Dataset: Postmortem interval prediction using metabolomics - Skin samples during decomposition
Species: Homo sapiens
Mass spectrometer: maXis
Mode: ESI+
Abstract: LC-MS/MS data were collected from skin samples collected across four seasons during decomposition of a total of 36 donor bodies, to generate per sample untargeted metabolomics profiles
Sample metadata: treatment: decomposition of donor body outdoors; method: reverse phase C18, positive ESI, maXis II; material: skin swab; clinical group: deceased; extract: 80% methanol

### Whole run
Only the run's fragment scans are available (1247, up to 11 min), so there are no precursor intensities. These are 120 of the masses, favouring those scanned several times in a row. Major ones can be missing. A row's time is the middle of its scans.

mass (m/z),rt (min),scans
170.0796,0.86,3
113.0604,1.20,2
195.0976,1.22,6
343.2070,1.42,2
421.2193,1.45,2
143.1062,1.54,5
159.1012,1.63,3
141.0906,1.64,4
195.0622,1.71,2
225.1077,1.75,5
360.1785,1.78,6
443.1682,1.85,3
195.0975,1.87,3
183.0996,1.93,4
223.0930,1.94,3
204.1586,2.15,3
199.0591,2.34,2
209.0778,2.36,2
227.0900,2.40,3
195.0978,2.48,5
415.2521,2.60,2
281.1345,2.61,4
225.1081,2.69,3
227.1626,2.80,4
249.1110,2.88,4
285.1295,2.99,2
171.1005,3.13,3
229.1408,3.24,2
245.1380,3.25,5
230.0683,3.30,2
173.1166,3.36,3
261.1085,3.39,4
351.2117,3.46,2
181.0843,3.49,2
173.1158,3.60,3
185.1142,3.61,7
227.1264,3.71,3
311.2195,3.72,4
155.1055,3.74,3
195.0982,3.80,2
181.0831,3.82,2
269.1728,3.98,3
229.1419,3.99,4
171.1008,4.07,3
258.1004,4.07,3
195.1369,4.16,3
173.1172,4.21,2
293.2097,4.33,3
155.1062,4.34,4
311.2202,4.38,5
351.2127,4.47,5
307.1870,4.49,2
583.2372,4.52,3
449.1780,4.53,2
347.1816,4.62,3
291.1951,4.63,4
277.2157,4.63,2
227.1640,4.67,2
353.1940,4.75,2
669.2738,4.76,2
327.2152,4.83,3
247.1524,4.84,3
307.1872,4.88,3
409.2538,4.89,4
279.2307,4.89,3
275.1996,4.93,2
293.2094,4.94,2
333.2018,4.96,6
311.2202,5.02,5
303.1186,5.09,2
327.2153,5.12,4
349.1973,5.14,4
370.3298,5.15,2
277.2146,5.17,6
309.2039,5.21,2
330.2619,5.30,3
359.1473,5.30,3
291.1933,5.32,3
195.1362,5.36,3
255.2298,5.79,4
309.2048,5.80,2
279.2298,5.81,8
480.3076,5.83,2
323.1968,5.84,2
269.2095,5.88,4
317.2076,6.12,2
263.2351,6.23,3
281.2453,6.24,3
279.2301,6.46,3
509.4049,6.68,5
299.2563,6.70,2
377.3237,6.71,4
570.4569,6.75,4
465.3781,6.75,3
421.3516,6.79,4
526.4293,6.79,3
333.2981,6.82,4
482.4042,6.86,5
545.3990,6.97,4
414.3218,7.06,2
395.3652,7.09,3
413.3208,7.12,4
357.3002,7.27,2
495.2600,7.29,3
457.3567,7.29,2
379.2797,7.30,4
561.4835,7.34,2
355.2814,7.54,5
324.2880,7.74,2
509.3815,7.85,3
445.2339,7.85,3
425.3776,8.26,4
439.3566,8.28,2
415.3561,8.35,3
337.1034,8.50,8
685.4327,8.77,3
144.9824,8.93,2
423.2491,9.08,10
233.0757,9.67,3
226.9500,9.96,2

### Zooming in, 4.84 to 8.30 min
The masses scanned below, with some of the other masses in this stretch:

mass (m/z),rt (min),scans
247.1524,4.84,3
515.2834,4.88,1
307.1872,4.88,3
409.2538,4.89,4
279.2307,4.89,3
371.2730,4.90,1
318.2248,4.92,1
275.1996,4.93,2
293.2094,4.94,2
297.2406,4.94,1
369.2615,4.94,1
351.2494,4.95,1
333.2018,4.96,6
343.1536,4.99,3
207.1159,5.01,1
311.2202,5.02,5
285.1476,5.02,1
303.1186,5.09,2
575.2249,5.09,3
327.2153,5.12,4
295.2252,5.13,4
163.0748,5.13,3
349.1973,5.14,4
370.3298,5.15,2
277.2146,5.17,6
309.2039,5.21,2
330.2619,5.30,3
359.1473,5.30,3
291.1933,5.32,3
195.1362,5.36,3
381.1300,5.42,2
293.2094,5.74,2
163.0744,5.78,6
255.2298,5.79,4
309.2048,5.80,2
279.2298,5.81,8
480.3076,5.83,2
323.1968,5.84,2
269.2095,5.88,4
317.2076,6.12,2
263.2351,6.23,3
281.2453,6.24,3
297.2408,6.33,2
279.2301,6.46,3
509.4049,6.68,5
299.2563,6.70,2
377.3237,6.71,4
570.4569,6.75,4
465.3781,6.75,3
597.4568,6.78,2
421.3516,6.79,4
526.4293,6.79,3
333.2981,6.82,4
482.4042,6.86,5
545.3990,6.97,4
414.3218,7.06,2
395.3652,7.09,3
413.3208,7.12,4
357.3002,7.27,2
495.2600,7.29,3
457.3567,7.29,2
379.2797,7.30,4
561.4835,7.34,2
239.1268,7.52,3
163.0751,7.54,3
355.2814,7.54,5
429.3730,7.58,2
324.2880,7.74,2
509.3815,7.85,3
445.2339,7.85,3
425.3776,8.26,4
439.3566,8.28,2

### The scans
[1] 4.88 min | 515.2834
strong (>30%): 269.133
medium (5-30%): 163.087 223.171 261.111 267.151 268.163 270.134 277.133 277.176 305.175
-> [2M+Na]+ of C12H22O5, probably dibutyl (s)-malate, CCCCOC(=O)CC(O)C(=O)OCCCC. This ion alone may not settle the call. Estimated probability 0.70.
Peaks:
- 223.171 C14H23O2+
- 277.176 C15H26NaO3+
- 305.175 C16H26NaO4+

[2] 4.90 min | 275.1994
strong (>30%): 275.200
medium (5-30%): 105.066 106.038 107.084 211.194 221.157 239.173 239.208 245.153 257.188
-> Ion formula probably C18H27O2+. This scan alone may not settle the call.

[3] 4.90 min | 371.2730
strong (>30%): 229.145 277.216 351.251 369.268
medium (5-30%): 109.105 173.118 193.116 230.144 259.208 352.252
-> Unknown.

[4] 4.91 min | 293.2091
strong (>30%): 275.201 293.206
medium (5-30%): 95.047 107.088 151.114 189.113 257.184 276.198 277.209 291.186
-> Mass differences fit H2O to 275.201.

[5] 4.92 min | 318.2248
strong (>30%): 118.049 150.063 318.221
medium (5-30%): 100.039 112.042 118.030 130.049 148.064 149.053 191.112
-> Low-mass fragments fit 118.049 C4H8NO3+.

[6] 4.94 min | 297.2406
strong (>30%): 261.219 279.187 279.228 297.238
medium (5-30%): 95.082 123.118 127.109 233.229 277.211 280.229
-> Ion formula probably C18H33O3+.

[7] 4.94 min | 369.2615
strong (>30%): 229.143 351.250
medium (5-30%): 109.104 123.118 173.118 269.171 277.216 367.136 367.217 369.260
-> Ion formula probably C21H37O5+. Estimated probability 0.81.
Peaks:
- 123.118 C9H15+
- 173.118 C9H17O3+
- 229.143 C12H21O4+
- 277.216 C18H29O2+ (C3H8O3 lost)
- 351.250 C21H35O4+ (H2O lost)
- 369.260 precursor

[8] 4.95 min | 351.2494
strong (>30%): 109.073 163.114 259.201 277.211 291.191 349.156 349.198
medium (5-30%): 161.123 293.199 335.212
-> Unassigned.

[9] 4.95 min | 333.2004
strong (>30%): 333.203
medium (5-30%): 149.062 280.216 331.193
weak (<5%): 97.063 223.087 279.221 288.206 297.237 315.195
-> Ion formula probably C18H30NaO4+. This ion alone may not settle the call.

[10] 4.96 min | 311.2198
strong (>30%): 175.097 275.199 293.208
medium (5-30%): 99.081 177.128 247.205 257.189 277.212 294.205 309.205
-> Composition C18H31O4+; not identified further. Estimated probability 1.00.
Peaks:
- 99.081 C6H11O+
- 175.097 C8H15O4+
- 177.128 C12H17O+
- 247.205 C17H27O+ (CH2O2 + H2O lost)
- 257.189 C18H25O+ (3 H2O lost)
- 275.199 C18H27O2+ (2 H2O lost)

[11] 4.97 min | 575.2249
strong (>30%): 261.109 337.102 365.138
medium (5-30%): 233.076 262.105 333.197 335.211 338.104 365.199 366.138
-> Ion C31H36NaO9+, likely [M+Na]+ of C31H36O9; structure open. This scan alone may not settle the call. Estimated probability 0.74.
Peaks:
- 261.109 C13H18NaO4+
- 337.102 C18H18NaO5+
- 365.199 C20H29O6+

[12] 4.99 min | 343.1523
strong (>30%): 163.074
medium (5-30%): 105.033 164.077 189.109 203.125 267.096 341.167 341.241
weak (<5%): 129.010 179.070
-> Tentatively Di(propylene glycol) dibenzoate, CC(COCC(C)OC(=O)c1ccccc1)OC(=O)c1ccccc1 (C20H22O5, [M+H]+). Estimated probability 0.52.
Chance of each structure for C20H22O5 [M+H]+:
- 0.52 Di(propylene glycol) dibenzoate, CC(COCC(C)OC(=O)c1ccccc1)OC(=O)c1ccccc1
- 0.08 2-(2-benzoyloxypropoxy)propyl benzoate, CC(COC(=O)c1ccccc1)OCC(C)OC(=O)c1ccccc1
- 0.05 3-(3-benzoyloxypropoxy)propyl benzoate, O=C(OCCCOCCCOC(=O)c1ccccc1)c1ccccc1
- 0.35 not listed
Peaks:
- 105.033 C7H5O+
- 163.074 C10H11O2+
- 179.070 C10H11O3+

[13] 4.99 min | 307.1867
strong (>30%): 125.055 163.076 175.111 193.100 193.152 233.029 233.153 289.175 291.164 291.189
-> Ion formula probably C18H27O4+. This scan alone may not settle the call.

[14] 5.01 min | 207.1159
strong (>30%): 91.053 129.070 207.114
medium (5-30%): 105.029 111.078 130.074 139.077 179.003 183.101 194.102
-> Mass differences fit C6H6 to 129.070. Ranked ion formulas (unconfirmed): C16H15+, score 0.78. Under C16H15+: fragments: 129.070 C10H9+, 91.053 C7H7+.

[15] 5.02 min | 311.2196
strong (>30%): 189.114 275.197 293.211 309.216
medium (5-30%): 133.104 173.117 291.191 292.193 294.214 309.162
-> Ion formula probably C18H31O4+. This scan alone may not settle the call. Much of the strong signal is not assigned to this ion.

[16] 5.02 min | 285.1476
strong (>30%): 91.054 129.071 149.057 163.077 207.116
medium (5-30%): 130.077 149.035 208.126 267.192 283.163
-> Ion formula probably C18H21O3+. Estimated probability 0.68.
Chance of each structure for C18H20O3 [M+H]+:
- 0.20 3-Hydroxy-1,4-diphenylbutan-2-yl-acetate, CC(=O)OC(Cc1ccccc1)C(O)Cc1ccccc1
- 0.04 COC(=O)C1=CCCC2CC(Cc3ccccc3)C3OC123
- 0.03 C=CC1(O)C(OC)=CC2C(=O)C1C(c1ccccc1)C2C
- 0.73 not listed
Peaks:
- 91.054 C7H7+
- 129.071 C10H9+
- 163.077 C10H11O2+
- 207.116 C16H15+ (C2H6O3 lost)

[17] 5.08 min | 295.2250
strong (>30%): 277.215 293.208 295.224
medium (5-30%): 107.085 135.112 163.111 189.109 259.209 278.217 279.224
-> Ion C18H31O3+, likely [M+H]+ of C18H30O3; structure open. Estimated probability 0.91.
Peaks:
- 107.085 C8H11+
- 163.111 C11H15O+
- 259.209 C18H27O+ (2 H2O lost)
- 277.215 C18H29O2+ (H2O lost)
- 295.224 precursor

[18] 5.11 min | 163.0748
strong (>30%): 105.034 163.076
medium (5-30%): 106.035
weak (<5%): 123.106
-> Composition C10H11O2+; not identified further. Possibly formed in the source. Estimated probability 1.00.
Peaks:
- 105.034 C7H5O+ (C3H6O lost)
- 163.076 precursor

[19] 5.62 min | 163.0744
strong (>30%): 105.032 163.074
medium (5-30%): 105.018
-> Composition C10H11O2+; not identified further. Possibly formed in the source. Estimated probability 0.99.
Peaks:
- 105.032 C7H5O+ (C3H6O lost)
- 163.074 precursor

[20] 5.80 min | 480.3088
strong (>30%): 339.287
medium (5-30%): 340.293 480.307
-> Fragments are those of a lysophosphatidylethanolamine. Mass fits LPE 18:1, C23H46NO7P, as [M+H]+.
Peaks:
- 339.287 C21H39O3+
- 480.307 precursor

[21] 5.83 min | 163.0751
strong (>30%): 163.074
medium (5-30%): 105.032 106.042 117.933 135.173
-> Composition C10H11O2+; not identified further. Possibly formed in the source. Estimated probability 0.95.
Peaks:
- 105.032 C7H5O+ (C3H6O lost)
- 163.074 precursor

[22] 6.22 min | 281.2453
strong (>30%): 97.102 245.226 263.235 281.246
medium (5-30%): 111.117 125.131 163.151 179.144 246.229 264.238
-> Composition C18H33O2+; not identified further. Estimated probability 1.00.
Peaks:
- 97.102 C7H13+
- 111.117 C8H15+
- 125.131 C9H17+
- 179.144 C12H19O+
- 245.226 C18H29+ (2 H2O lost)
- 263.235 C18H31O+ (H2O lost)
- 281.246 precursor

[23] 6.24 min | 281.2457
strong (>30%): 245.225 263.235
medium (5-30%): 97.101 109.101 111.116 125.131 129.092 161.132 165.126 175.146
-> Composition C18H33O2+; not identified further. Estimated probability 1.00.
Peaks:
- 97.101 C7H13+
- 109.101 C8H13+
- 111.116 C8H15+
- 125.131 C9H17+
- 129.092 C7H13O2+
- 165.126 C11H17O+
- 245.225 C18H29+ (2 H2O lost)
- 263.235 C18H31O+ (H2O lost)

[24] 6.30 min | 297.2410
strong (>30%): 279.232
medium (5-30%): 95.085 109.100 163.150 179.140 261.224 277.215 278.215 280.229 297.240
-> Composition C18H33O3+; not identified further. Estimated probability 1.00.
Peaks:
- 95.085 C7H11+
- 109.100 C8H13+
- 163.150 C12H19+
- 261.224 C18H29O+ (2 H2O lost)
- 279.232 C18H31O2+ (H2O lost)
- 297.240 precursor

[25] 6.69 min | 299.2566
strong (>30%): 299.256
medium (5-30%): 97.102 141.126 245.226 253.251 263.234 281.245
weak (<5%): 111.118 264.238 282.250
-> Composition C18H35O3+; not identified further. Estimated probability 1.00.
Peaks:
- 97.102 C7H13+
- 111.118 C8H15+
- 245.226 C18H29+ (3 H2O lost)
- 253.251 C17H33O+ (CH2O2 lost)
- 281.245 C18H33O2+ (H2O lost)
- 299.256 precursor

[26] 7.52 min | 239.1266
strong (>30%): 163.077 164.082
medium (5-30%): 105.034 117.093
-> Ion C13H19O4+, likely [M+H]+ of C13H18O4; structure open. Estimated probability 0.99.
Peaks:
- 105.034 C7H5O+
- 117.093 C6H13O2+
- 163.077 C10H11O2+ (C3H8O2 lost)

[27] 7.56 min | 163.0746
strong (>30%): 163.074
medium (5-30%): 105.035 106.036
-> Composition C10H11O2+; not identified further. Possibly formed in the source. Estimated probability 1.00.
Peaks:
- 105.035 C7H5O+ (C3H6O lost)
- 163.074 precursor

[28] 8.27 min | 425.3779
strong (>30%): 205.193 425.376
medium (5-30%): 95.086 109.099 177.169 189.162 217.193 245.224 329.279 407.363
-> Composition C30H49O+; not identified further. Estimated probability 0.98.
Chance of each structure:
- 0.18 Protopanaxadiol, CC(C)=CCCC(C)(O)C1CCC2(C)C1C(O)CC1C3(C)CCC(O)C(C)(C)C3CCC12C as [M+H-2H2O]+
- 0.12 Betulin, C=C(C)C1CCC2(CO)CCC3(C)C(CCC4C5(C)CCC(O)C(C)(C)C5CCC43C)C12 as [M+H-H2O]+
- 0.70 not listed
Peaks:
- 95.086 C7H11+
- 189.162 C14H21+
- 205.193 C15H25+
- 217.193 C16H25+
- 245.224 C18H29+
- 407.363 C30H47+ (H2O lost)
- 425.376 precursor

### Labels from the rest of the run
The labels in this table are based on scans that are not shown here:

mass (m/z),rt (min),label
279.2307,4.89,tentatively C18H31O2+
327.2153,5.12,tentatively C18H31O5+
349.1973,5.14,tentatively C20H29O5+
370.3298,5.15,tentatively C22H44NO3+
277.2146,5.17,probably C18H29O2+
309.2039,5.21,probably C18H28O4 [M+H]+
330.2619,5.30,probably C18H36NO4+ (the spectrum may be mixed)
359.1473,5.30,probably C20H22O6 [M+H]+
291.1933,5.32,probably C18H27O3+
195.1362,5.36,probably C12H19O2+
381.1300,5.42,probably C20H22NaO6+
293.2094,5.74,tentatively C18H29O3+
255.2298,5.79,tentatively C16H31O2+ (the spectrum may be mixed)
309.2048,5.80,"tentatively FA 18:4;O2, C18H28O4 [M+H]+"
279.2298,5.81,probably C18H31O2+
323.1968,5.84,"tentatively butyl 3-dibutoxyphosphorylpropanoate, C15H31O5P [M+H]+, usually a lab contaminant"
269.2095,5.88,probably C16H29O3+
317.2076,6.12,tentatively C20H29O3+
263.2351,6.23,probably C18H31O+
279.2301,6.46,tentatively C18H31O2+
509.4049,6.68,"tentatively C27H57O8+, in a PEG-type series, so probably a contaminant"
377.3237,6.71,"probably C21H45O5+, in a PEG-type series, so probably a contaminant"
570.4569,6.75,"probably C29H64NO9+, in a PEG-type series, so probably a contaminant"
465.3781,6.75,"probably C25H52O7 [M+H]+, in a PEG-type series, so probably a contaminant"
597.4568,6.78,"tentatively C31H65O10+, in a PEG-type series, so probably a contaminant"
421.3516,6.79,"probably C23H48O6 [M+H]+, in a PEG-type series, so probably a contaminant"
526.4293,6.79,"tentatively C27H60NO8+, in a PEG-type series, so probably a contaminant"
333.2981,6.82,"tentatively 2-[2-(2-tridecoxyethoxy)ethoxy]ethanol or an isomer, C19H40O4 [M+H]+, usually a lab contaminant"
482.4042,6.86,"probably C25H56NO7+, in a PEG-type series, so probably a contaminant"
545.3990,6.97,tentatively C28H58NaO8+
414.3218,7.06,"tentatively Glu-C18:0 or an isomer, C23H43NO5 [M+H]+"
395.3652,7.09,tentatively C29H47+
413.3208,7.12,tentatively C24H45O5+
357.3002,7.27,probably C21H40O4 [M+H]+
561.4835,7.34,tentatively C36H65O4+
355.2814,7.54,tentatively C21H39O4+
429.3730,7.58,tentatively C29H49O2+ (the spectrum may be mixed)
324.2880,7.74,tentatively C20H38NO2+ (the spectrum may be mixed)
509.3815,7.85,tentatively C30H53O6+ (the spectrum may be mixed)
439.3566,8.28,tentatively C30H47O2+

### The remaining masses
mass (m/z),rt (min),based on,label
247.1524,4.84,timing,"probably [M+H]+ of the molecule that gives 515.2834 (likely dibutyl (s)-malate), usually a lab contaminant"
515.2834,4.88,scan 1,"likely dibutyl (s)-malate, C12H22O5 [2M+Na]+, usually a lab contaminant"
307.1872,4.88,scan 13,tentatively C18H27O4+
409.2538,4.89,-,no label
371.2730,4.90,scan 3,no label
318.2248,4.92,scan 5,no label
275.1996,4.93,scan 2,tentatively C18H27O2+
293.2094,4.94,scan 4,no label
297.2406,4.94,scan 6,tentatively C18H33O3+
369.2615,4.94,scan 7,tentatively C21H37O5+
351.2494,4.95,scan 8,no label
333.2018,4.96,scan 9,tentatively C18H30NaO4+
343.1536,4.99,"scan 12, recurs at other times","tentatively Di(propylene glycol) dibenzoate, C20H22O5 [M+H]+, usually a lab contaminant (perhaps background, or a peak's tail)"
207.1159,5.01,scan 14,no label
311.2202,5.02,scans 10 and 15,C18H31O4+
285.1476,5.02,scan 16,tentatively C18H21O3+
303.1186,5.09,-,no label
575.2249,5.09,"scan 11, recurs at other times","probably C31H36O9 [M+Na]+ (perhaps background, or a peak's tail)"
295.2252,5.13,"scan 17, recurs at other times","probably C18H30O3 [M+H]+ (perhaps background, or a peak's tail)"
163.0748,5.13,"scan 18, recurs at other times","C10H11O2+ (perhaps background, or a peak's tail)"
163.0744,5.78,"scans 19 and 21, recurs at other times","C10H11O2+ (perhaps background, or a peak's tail)"
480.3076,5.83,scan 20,"LPE 18:1, C23H46NO7P [M+H]+"
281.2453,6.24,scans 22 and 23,C18H33O2+
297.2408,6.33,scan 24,C18H33O3+
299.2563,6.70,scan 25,C18H35O3+
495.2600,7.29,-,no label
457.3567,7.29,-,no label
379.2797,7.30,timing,probably [M+Na]+ of the molecule that gives 357.3002 (C21H40O4)
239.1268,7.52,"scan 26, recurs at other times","probably C13H18O4 [M+H]+ (perhaps background, or a peak's tail)"
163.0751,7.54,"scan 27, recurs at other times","C10H11O2+ (perhaps background, or a peak's tail)"
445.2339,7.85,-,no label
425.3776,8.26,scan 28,C30H49O+

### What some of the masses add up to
- At 4.88 min, 2 masses probably come from one molecule, likely dibutyl (s)-malate (C12H22O5), usually a lab contaminant: 515.2834 [2M+Na]+ and 247.1524 [M+H]+.
- At 7.27 min, 2 masses probably come from one molecule, C21H40O4: 357.3002 [M+H]+ and 379.2797 [M+Na]+.